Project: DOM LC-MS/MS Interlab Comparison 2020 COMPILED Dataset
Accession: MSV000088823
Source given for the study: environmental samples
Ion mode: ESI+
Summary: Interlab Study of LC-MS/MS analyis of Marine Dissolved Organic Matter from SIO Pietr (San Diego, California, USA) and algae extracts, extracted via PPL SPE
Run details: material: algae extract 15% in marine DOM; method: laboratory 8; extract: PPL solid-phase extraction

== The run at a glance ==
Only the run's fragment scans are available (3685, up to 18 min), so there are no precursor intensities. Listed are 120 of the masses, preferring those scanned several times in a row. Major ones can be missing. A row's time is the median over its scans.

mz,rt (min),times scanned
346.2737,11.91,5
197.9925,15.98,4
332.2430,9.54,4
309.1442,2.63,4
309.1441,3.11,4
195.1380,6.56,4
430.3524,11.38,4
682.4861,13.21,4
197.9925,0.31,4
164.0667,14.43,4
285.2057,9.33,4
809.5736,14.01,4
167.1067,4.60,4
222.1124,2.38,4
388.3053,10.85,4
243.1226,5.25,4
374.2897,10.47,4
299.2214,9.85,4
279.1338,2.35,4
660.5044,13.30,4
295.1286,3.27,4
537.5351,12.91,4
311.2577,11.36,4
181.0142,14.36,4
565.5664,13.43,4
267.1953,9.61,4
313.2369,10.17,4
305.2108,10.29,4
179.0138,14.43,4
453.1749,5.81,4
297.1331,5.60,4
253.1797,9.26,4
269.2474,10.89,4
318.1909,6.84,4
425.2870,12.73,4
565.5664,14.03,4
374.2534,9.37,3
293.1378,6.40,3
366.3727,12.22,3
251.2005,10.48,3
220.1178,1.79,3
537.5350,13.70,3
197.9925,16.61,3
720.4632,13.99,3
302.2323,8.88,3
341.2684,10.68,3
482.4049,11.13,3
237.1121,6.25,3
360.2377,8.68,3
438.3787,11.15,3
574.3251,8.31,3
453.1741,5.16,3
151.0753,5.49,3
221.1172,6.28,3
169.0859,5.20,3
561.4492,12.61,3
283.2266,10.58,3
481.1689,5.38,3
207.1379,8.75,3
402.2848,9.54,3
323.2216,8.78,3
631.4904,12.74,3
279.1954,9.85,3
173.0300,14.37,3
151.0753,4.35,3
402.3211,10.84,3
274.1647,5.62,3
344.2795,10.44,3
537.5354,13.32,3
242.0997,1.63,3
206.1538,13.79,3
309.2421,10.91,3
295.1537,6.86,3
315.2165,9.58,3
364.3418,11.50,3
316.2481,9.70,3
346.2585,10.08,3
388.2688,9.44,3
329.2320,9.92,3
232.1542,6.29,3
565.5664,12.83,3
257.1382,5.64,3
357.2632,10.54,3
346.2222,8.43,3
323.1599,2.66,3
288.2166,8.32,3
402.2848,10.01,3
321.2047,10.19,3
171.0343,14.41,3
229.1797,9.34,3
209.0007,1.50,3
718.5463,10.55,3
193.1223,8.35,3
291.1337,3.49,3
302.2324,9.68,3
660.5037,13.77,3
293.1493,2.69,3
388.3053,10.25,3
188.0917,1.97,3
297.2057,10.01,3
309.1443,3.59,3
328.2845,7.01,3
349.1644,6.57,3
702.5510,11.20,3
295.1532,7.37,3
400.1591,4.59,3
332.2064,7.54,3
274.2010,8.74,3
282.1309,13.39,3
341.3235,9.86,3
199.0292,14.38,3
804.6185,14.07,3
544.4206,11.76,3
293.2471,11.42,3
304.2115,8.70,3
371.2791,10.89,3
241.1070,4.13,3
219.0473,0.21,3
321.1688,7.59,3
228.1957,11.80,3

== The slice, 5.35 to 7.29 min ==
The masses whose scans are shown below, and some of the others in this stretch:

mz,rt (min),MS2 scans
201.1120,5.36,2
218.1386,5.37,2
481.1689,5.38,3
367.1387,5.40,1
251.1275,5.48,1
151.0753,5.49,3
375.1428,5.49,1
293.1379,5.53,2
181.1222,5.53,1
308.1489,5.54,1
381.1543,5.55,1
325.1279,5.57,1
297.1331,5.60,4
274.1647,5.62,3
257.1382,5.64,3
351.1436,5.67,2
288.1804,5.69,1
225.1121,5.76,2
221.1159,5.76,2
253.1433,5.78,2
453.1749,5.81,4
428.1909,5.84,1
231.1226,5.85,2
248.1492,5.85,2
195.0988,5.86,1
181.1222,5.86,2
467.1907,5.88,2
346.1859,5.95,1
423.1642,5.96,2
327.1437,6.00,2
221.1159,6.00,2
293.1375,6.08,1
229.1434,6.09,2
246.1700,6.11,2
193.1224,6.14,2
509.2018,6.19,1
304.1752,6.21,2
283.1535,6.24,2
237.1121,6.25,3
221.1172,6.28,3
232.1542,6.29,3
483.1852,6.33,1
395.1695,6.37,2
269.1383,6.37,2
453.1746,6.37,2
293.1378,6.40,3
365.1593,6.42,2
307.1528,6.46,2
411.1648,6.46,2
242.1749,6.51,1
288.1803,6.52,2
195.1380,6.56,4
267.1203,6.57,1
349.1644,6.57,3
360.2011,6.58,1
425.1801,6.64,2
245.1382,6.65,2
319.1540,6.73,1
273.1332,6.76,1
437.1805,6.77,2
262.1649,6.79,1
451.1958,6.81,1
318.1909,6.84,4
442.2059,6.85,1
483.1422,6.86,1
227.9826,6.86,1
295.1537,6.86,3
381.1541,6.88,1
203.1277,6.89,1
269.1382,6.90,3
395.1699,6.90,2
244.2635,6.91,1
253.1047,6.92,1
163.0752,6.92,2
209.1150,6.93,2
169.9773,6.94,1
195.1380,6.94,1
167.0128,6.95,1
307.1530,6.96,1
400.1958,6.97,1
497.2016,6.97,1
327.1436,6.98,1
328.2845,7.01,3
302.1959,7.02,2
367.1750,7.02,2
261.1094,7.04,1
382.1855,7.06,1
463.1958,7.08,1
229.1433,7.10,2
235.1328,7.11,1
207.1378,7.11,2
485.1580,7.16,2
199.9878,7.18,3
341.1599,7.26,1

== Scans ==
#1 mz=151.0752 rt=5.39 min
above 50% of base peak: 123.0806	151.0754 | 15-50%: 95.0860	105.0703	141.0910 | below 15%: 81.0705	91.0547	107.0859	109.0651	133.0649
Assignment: The ion is C9H11O2+. Estimated probability 1.00.
Assigned peaks: 81.0705 = C6H9+ (C3H2O2 lost); 91.0547 = C7H7+ (C2H4O2 lost); 95.0860 = C7H11+ (C2O2 lost); 105.0703 = C8H9+ (CH2O2 lost); 107.0859 = C8H11+ (CO2 lost); 109.0651 = C7H9O+ (C2H2O lost); 123.0806 = C8H11O+ (CO lost); 133.0649 = C9H9O+ (H2O lost); 151.0754 = precursor

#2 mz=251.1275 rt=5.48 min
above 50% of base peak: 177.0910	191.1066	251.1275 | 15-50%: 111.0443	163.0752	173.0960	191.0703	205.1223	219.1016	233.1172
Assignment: The ion is C14H19O4+. Estimated probability 1.00.
Assigned peaks: 111.0443 = C6H7O2+ (C8H12O2 lost); 163.0752 = C10H11O2+ (C4H8O2 lost); 173.0960 = C12H13O+ (C2H6O3 lost); 177.0910 = C11H13O2+ (C3H6O2 lost); 191.0703 = C11H11O3+ (C3H8O lost); 191.1066 = C12H15O2+ (C2H4O2 lost); 205.1223 = C13H17O2+ (CH2O2 lost); 219.1016 = C13H15O3+ (CH4O lost); 233.1172 = C14H17O3+ (H2O lost); 251.1275 = precursor

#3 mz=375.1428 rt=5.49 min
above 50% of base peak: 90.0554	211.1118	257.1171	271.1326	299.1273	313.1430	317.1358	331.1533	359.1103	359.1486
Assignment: Likely metal adduct ion. Estimated probability 0.61.

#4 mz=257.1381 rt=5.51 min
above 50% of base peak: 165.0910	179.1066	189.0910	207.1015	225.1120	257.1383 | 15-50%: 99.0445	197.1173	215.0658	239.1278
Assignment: C13H21O5+; most likely C13H20O5 as [M+H]+. No structure assigned. Estimated probability 0.84.
Assigned peaks: 99.0445 = C5H7O2+ (C8H14O3 lost); 165.0910 = C10H13O2+ (C3H8O3 lost); 179.1066 = C11H15O2+ (C2H6O3 lost); 189.0910 = C12H13O2+; 197.1173 = C11H17O3+ (C2H4O2 lost); 207.1015 = C12H15O3+; 225.1120 = C12H17O4+ (CH4O lost); 239.1278 = C13H19O4+ (H2O lost); 257.1383 = precursor

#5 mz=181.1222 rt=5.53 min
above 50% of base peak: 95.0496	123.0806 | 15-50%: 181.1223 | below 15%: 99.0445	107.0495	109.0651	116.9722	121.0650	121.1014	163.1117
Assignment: The ion is C11H17O2+. Estimated probability 0.99.
Assigned peaks: 95.0496 = C6H7O+ (C5H10O lost); 99.0445 = C5H7O2+ (C6H10 lost); 107.0495 = C7H7O+ (C4H10O lost); 109.0651 = C7H9O+ (C4H8O lost); 121.0650 = C8H9O+ (C3H8O lost); 121.1014 = C9H13+ (C2H4O2 lost); 123.0806 = C8H11O+ (C3H6O lost); 163.1117 = C11H15O+ (H2O lost); 181.1223 = precursor

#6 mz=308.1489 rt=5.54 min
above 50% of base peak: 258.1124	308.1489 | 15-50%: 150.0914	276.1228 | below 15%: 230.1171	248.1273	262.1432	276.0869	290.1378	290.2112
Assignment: C16H22NO5+; most likely C16H21NO5 as [M+H]+. No structure assigned. Estimated probability 0.90.
Assigned peaks: 150.0914 = C9H12NO+ (C7H10O4 lost); 230.1171 = C14H16NO2+ (C2H6O3 lost); 258.1124 = C15H16NO3+; 276.1228 = C15H18NO4+ (CH4O lost); 308.1489 = precursor

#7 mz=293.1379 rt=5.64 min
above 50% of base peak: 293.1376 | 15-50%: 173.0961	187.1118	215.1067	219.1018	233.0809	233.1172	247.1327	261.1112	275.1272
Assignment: The ion is C16H21O5+. Estimated probability 0.99.
Assigned peaks: 173.0961 = C12H13O+ (C4H8O4 lost); 187.1118 = C13H15O+ (C3H6O4 lost); 215.1067 = C14H15O2+ (C2H6O3 lost); 219.1018 = C13H15O3+ (C3H6O2 lost); 233.0809 = C13H13O4+ (C3H8O lost); 233.1172 = C14H17O3+ (C2H4O2 lost); 247.1327 = C15H19O3+ (CH2O2 lost); 293.1376 = precursor

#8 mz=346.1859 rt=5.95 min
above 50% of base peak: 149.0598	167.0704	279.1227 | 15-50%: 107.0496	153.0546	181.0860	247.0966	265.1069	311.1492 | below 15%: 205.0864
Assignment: C16H28NO7+; most likely C16H24O7 as [M+NH4]+. No structure assigned. Estimated probability 0.98.
Assigned peaks: 107.0496 = C7H7O+; 149.0598 = C9H9O2+; 153.0546 = C8H9O3+ (C8H19NO4 lost); 167.0704 = C9H11O3+ (C7H17NO4 lost); 181.0860 = C10H13O3+ (C6H15NO4 lost); 247.0966 = C14H15O4+; 265.1069 = C14H17O5+; 279.1227 = C15H19O5+; 311.1492 = C16H23O6+ (H2O + NH3 lost)

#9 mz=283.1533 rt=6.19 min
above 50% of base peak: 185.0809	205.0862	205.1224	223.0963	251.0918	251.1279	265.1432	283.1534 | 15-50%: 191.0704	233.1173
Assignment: C15H23O5+; most likely C15H22O5 as [M+H]+. No structure assigned. Estimated probability 0.76.
Assigned peaks: 185.0809 = C9H13O4+ (C6H10O lost); 205.0862 = C12H13O3+; 205.1224 = C13H17O2+ (C2H6O3 lost); 223.0963 = C12H15O4+ (C3H8O lost); 233.1173 = C14H17O3+; 251.1279 = C14H19O4+ (CH4O lost); 265.1432 = C15H21O4+ (H2O lost); 283.1534 = precursor

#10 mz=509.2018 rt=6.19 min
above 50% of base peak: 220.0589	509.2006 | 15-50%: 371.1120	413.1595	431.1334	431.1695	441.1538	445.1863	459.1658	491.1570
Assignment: Best ion formula, uncertain: C25H33O11+. Estimated probability 0.86.
Assigned peaks: 413.1595 = C23H25O7+; 431.1334 = C22H23O9+; 445.1863 = C24H29O8+ (CH2O2 + H2O lost); 459.1658 = C24H27O9+; 509.2006 = precursor

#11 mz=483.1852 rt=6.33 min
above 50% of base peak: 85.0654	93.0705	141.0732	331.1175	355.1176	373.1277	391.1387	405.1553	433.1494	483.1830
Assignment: Best ion formula, uncertain: C23H31O11+. This ion alone may not settle the call. Estimated probability 0.72.
Assigned peaks: 85.0654 = C5H9O+; 93.0705 = C7H9+; 331.1175 = C18H19O6+ (C5H12O5 lost); 355.1176 = C20H19O6+; 391.1387 = C20H23O8+ (C3H8O3 lost); 405.1553 = C21H25O8+ (C2H6O3 lost); 433.1494 = C22H25O9+; 483.1830 = precursor

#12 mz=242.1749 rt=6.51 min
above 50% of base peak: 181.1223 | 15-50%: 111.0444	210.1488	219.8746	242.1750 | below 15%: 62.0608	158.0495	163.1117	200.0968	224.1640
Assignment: Best ion formula, uncertain: C13H24NO3+. A better scan would help confirm this. Estimated probability 0.89.
Assigned peaks: 62.0608 = C2H8NO+ (C11H16O2 lost); 111.0444 = C6H7O2+ (C7H17NO lost); 163.1117 = C11H15O+; 181.1223 = C11H17O2+ (C2H7NO lost); 210.1488 = C12H20NO2+ (CH4O lost); 224.1640 = C13H22NO2+ (H2O lost); 242.1750 = precursor

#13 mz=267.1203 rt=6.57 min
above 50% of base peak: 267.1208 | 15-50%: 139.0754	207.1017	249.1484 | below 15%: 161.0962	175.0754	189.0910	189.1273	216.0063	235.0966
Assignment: The ion is C12H20NaO5+. This ion alone may not settle the call. Estimated probability 0.98.
Assigned peaks: 139.0754 = C8H11O2+ (C4H9NaO3 lost); 161.0962 = C11H13O+; 175.0754 = C11H11O2+; 189.0910 = C12H13O2+; 207.1017 = C12H15O3+; 267.1208 = precursor

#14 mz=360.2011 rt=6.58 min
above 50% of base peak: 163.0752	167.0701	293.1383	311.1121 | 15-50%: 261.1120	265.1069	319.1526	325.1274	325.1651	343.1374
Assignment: C17H30NO7+; most likely C17H26O7 as [M+NH4]+. No structure assigned. Estimated probability 0.94.
Assigned peaks: 163.0752 = C10H11O2+; 167.0701 = C9H11O3+ (C8H19NO4 lost); 261.1120 = C15H17O4+; 265.1069 = C14H17O5+; 293.1383 = C16H21O5+; 325.1651 = C17H25O6+ (H2O + NH3 lost)

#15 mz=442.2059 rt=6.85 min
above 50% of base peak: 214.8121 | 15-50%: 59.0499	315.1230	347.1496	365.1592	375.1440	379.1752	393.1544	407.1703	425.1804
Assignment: C21H32NO9+; most likely C21H28O9 as [M+NH4]+. No structure assigned. A better scan would help confirm this. Estimated probability 0.86.
Assigned peaks: 59.0499 = C3H7O+; 315.1230 = C18H19O5+; 347.1496 = C19H23O6+; 365.1592 = C19H25O7+ (C2H7NO2 lost); 375.1440 = C20H23O7+; 379.1752 = C20H27O7+ (CH5NO2 lost); 393.1544 = C20H25O8+; 407.1703 = C21H27O8+ (H2O + NH3 lost); 425.1804 = C21H29O9+ (NH3 lost)

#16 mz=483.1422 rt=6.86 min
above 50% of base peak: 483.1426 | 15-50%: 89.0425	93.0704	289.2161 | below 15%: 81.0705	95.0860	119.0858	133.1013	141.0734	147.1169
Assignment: Low-mass fragments fit 147.1169 C11H15+, 133.1013 C10H13+, 119.0858 C9H11+, 95.0860 C7H11+, 93.0704 C7H9+, 81.0705 C6H9+.

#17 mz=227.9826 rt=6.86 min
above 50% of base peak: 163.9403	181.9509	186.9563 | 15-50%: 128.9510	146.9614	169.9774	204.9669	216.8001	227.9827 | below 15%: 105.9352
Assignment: Likely inorganic or metal-containing ion. Estimated probability 0.80.

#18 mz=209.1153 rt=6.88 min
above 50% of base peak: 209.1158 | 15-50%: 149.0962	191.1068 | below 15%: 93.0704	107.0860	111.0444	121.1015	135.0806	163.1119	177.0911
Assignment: Best ion formula, uncertain: C10H18NaO3+. Estimated probability 0.88.
Assigned peaks: 93.0704 = C7H9+; 107.0860 = C8H11+; 111.0444 = C6H7O2+; 121.1015 = C9H13+; 135.0806 = C9H11O+; 149.0962 = C10H13O+; 209.1158 = precursor

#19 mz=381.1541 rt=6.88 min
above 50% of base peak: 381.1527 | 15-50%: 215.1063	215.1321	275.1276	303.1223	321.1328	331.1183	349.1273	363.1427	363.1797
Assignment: Neutral losses: C2H4O2 to 321.1328.

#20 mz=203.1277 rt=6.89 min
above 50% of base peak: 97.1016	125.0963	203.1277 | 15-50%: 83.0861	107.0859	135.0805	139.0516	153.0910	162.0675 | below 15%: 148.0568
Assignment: [M+H]+ of C10H18O4; best candidate, uncertain: COC(=O)CCCCCCCC(=O)O. Estimated probability 0.64.
Assigned peaks: 83.0861 = C6H11+ (C4H8O4 lost); 97.1016 = C7H13+ (C3H6O4 lost); 107.0859 = C8H11+; 125.0963 = C8H13O+ (C2H6O3 lost); 135.0805 = C9H11O+; 153.0910 = C9H13O2+; 203.1277 = precursor
Candidates for C10H18O4 [M+H]+, with the chance of each: 0.64 COC(=O)CCCCCCCC(=O)O; 0.09 Sebacic acid, O=C(O)CCCCCCCCC(=O)O; 0.27 none of these

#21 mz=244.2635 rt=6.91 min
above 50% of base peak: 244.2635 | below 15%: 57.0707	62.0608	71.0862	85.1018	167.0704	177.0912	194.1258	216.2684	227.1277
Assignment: C15H34NO+; most likely C15H33NO as [M+H]+. No structure assigned. Estimated probability 0.80.
Assigned peaks: 57.0707 = C4H9+ (C11H25NO lost); 62.0608 = C2H8NO+ (C13H26 lost); 71.0862 = C5H11+ (C10H23NO lost); 85.1018 = C6H13+ (C9H21NO lost); 244.2635 = precursor
Candidates for C15H33NO [M+H]+, with the chance of each: 0.14 2-(tridecan-2-ylamino)ethanol, CCCCCCCCCCCC(C)NCCO; 0.86 none of these

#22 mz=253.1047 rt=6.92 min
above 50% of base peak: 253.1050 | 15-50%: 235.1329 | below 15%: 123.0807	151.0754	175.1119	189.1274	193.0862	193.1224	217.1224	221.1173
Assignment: C11H18NaO5+; most likely C11H18O5 as [M+Na]+. No structure assigned. Estimated probability 0.85.
Assigned peaks: 123.0807 = C8H11O+ (C3H7NaO4 lost); 151.0754 = C9H11O2+; 193.0862 = C11H13O3+; 253.1050 = precursor

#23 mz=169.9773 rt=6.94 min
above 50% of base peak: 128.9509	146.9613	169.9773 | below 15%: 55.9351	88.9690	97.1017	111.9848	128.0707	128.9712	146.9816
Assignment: Likely inorganic or metal-containing ion. Estimated probability 0.80.

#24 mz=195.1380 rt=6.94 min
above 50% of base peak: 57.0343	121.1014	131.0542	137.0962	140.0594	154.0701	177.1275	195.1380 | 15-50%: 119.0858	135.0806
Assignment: C12H19O2+; most likely C12H18O2 as [M+H]+. No structure assigned. Estimated probability 0.71.
Assigned peaks: 57.0343 = C3H5O+ (C9H14O lost); 119.0858 = C9H11+ (C3H8O2 lost); 121.1014 = C9H13+ (C3H6O2 lost); 135.0806 = C9H11O+ (C3H8O lost); 137.0962 = C9H13O+ (C3H6O lost); 177.1275 = C12H17O+ (H2O lost); 195.1380 = precursor

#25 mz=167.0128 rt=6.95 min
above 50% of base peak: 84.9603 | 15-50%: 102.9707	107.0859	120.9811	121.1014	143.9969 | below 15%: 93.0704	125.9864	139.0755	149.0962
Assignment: Reads as calcium adduct ion (CaC5H7N2O2+). Estimated probability 0.54.

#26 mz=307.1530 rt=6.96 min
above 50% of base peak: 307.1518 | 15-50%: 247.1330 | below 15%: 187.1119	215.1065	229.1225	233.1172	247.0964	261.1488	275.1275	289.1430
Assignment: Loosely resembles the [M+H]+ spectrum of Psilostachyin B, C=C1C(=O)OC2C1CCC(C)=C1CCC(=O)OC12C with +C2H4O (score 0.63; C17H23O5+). Tentative formulas, best first: C17H23O5+, score 0.78. If right, neutral C17H22O5, [M+H]+. Assuming C17H23O5+: fragment formulas: 289.1430 C17H21O4+, 275.1275 C16H19O4+, 261.1488 C16H21O3+, 247.1330 C15H19O3+, 247.0964 C14H15O4+, 233.1172 C14H17O3+, 229.1225 C15H17O2+, 215.1065 C14H15O2+, 187.1119 C13H15O+. Neutral losses: H2O to 289.1430, CH4O to 275.1275, CH2O2 to 261.1488, C2H4O2 to 247.1330.

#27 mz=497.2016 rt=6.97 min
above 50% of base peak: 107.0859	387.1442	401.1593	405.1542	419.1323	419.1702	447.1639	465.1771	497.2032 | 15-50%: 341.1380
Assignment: Best ion formula, uncertain: C24H33O11+. Estimated probability 0.81.
Assigned peaks: 107.0859 = C8H11+; 387.1442 = C21H23O7+; 401.1593 = C22H25O7+; 405.1542 = C21H25O8+ (C3H8O3 lost); 419.1702 = C22H27O8+ (C2H6O3 lost); 465.1771 = C23H29O10+ (CH4O lost); 497.2032 = precursor

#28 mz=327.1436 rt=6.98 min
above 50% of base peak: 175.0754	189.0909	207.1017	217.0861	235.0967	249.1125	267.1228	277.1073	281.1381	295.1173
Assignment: C16H23O7+; most likely C16H22O7 as [M+H]+. No structure assigned. Estimated probability 0.70.
Assigned peaks: 175.0754 = C11H11O2+ (C5H12O5 lost); 189.0909 = C12H13O2+ (C4H10O5 lost); 207.1017 = C12H15O3+ (C4H8O4 lost); 217.0861 = C13H13O3+; 235.0967 = C13H15O4+ (C3H8O3 lost); 249.1125 = C14H17O4+ (C2H6O3 lost); 267.1228 = C14H19O5+ (C2H4O2 lost); 277.1073 = C15H17O5+; 281.1381 = C15H21O5+ (CH2O2 lost); 295.1173 = C15H19O6+ (CH4O lost)

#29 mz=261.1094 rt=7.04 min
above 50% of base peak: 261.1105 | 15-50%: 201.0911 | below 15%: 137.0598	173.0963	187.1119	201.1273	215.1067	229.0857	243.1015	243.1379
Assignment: Best ion formula, uncertain: C13H18NaO4+. Estimated probability 0.60.
Assigned peaks: 137.0598 = C8H9O2+ (C5H9NaO2 lost); 173.0963 = C12H13O+; 187.1119 = C13H15O+; 201.0911 = C13H13O2+; 261.1105 = precursor

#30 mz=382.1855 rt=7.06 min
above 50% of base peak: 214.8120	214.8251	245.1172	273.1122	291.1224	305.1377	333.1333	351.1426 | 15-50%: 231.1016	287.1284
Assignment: C19H28NO7+; most likely C19H24O7 as [M+NH4]+. No structure assigned. Estimated probability 0.78.
Assigned peaks: 231.1016 = C14H15O3+ (C5H13NO4 lost); 245.1172 = C15H17O3+ (C4H11NO4 lost); 273.1122 = C16H17O4+; 287.1284 = C17H19O4+; 291.1224 = C16H19O5+ (C3H9NO2 lost); 333.1333 = C18H21O6+
Candidates for C19H24O7 [M+NH4]+, with the chance of each: 0.18 C=C1C(OC(C)=O)CC(O)C2(C)CCC3=C(COC(C)=O)C(=O)OC3C12; 0.82 none of these

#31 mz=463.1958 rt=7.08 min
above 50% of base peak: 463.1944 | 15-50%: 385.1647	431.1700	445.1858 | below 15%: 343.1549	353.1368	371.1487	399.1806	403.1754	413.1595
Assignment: The ion is C24H31O9+. Estimated probability 0.99.
Assigned peaks: 343.1549 = C20H23O5+ (C4H8O4 lost); 371.1487 = C21H23O6+ (C3H8O3 lost); 385.1647 = C22H25O6+ (C2H6O3 lost); 399.1806 = C23H27O6+ (CH2O2 + H2O lost); 403.1754 = C22H27O7+ (C2H4O2 lost); 413.1595 = C23H25O7+; 431.1700 = C23H27O8+ (CH4O lost); 445.1858 = C24H29O8+ (H2O lost); 463.1944 = precursor
Candidates for C24H30O9 [M+H]+, with the chance of each: 0.19 COC(=O)C1CC(OC(C)=O)C(=O)C2C1(C)CCC1C(=O)OC(C(O)c3ccco3)CC12C; 0.06 Retrocalamin, COC(=O)CC(O)C1(C)CC(=O)C(O)C2(C)C1CCC1(C)C(c3ccoc3)OC(=O)C3OC312; 0.03 COC(=O)C1CC(OC(C)=O)C(=O)C2C1(C)CCC1C(=O)OC(c3ccoc3CO)CC12C; 0.72 none of these

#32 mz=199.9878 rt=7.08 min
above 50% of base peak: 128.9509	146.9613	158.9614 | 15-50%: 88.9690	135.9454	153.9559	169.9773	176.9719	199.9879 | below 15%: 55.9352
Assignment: Likely inorganic or metal-containing ion. Estimated probability 0.80.

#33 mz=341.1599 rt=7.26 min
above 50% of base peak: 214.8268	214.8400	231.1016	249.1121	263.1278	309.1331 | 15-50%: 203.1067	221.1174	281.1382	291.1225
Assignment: C17H25O7+; most likely C17H24O7 as [M+H]+. No structure assigned. Estimated probability 0.90.
Assigned peaks: 203.1067 = C13H15O2+ (C4H10O5 lost); 221.1174 = C13H17O3+ (C4H8O4 lost); 231.1016 = C14H15O3+; 249.1121 = C14H17O4+ (C3H8O3 lost); 263.1278 = C15H19O4+ (C2H6O3 lost); 281.1382 = C15H21O5+ (C2H4O2 lost); 291.1225 = C16H19O5+; 309.1331 = C16H21O6+ (CH4O lost)

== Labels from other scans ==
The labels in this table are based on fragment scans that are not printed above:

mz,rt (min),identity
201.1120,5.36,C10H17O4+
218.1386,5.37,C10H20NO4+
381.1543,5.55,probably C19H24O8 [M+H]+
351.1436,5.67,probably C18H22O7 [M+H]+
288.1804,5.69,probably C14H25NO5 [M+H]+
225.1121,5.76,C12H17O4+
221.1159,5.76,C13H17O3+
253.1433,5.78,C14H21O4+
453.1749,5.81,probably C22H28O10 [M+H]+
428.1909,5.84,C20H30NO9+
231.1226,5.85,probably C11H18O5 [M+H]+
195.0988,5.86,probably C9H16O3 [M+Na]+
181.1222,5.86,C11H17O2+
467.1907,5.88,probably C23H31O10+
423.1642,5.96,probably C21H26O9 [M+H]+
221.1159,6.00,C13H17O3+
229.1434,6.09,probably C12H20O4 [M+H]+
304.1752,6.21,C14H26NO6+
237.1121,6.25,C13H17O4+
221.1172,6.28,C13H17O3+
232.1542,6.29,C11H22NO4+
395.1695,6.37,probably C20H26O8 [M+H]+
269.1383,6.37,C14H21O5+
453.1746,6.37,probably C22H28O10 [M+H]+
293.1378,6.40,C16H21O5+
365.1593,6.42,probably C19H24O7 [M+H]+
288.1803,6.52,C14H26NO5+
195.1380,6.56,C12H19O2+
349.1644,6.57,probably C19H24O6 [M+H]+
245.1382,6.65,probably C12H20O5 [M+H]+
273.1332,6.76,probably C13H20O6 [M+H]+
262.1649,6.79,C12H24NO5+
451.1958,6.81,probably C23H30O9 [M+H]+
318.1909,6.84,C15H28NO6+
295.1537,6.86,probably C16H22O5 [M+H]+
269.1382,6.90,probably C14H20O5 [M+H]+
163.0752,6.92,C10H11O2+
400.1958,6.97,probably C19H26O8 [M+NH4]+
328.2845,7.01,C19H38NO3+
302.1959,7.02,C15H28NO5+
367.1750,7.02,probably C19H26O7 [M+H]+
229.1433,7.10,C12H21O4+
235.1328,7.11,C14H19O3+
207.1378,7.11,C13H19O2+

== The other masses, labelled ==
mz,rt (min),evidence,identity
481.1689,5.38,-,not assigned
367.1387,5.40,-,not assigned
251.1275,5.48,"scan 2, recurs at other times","C14H19O4+ (perhaps background, or a peak's tail)"
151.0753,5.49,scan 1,C9H11O2+
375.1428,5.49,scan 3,probably a metal adduct ion
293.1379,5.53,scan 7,C16H21O5+
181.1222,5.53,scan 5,C11H17O2+
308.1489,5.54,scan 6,probably C16H21NO5 [M+H]+
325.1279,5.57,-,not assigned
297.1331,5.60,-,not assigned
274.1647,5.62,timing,probably [M+NH4]+ of the molecule that gives 257.1382 (C13H20O5)
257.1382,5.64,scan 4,probably C13H20O5 [M+H]+
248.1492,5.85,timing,probably [M+NH4]+ of the molecule that gives 231.1226 (C11H18O5)
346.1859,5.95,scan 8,probably C16H24O7 [M+NH4]+
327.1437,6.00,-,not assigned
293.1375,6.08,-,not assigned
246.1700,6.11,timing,probably [M+NH4]+ of the molecule that gives 229.1434 (C12H20O4)
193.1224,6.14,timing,probably [M+H-2H2O]+ of the molecule that gives 229.1434 (C12H20O4)
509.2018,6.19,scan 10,tentatively C25H33O11+
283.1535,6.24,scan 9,probably C15H22O5 [M+H]+
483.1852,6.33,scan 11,tentatively C23H31O11+
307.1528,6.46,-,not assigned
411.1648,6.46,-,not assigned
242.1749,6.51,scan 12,tentatively C13H24NO3+
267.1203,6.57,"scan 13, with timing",probably [M+Na]+ of the molecule that gives 245.1382 (C12H20O5)
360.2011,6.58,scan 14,probably C17H26O7 [M+NH4]+
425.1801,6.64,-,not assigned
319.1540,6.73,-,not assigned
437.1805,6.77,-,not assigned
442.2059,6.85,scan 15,probably C21H28O9 [M+NH4]+
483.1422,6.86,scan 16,not assigned
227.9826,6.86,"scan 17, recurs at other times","probably an inorganic or metal-containing ion (perhaps background, or a peak's tail)"
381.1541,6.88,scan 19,not assigned
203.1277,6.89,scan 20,"tentatively COC(=O)CCCCCCCC(=O)O, C10H18O4 [M+H]+"
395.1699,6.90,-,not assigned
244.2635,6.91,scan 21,probably C15H33NO [M+H]+
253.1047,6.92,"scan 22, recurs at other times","probably C11H18O5 [M+Na]+ (perhaps background, or a peak's tail)"
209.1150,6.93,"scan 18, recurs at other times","tentatively C10H18NaO3+ (perhaps background, or a peak's tail)"
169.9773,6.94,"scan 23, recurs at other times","probably an inorganic or metal-containing ion (perhaps background, or a peak's tail)"
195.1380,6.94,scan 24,probably C12H18O2 [M+H]+
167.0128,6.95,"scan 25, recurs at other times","probably a calcium adduct ion (perhaps background, or a peak's tail)"
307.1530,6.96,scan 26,not assigned
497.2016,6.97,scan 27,tentatively C24H33O11+
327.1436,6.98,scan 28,probably C16H22O7 [M+H]+
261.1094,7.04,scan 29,tentatively C13H18NaO4+
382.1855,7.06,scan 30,probably C19H24O7 [M+NH4]+
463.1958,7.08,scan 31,C24H31O9+
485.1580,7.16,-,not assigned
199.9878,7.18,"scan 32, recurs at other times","probably an inorganic or metal-containing ion (perhaps background, or a peak's tail)"
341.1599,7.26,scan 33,probably C17H24O7 [M+H]+

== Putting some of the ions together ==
- At 5.64 min, 2 masses probably come from one molecule, C13H20O5: 257.1382 [M+H]+ and 274.1647 [M+NH4]+.
- At 5.85 min, 2 masses probably come from one molecule, C11H18O5: 231.1226 [M+H]+ and 248.1492 [M+NH4]+.
- At 6.09 min, 3 masses probably come from one molecule, C12H20O4: 229.1434 [M+H]+, 246.1700 [M+NH4]+ and 193.1224 [M+H-2H2O]+.
- At 6.65 min, 2 masses probably come from one molecule, C12H20O5: 245.1382 [M+H]+ and 267.1203 [M+Na]+.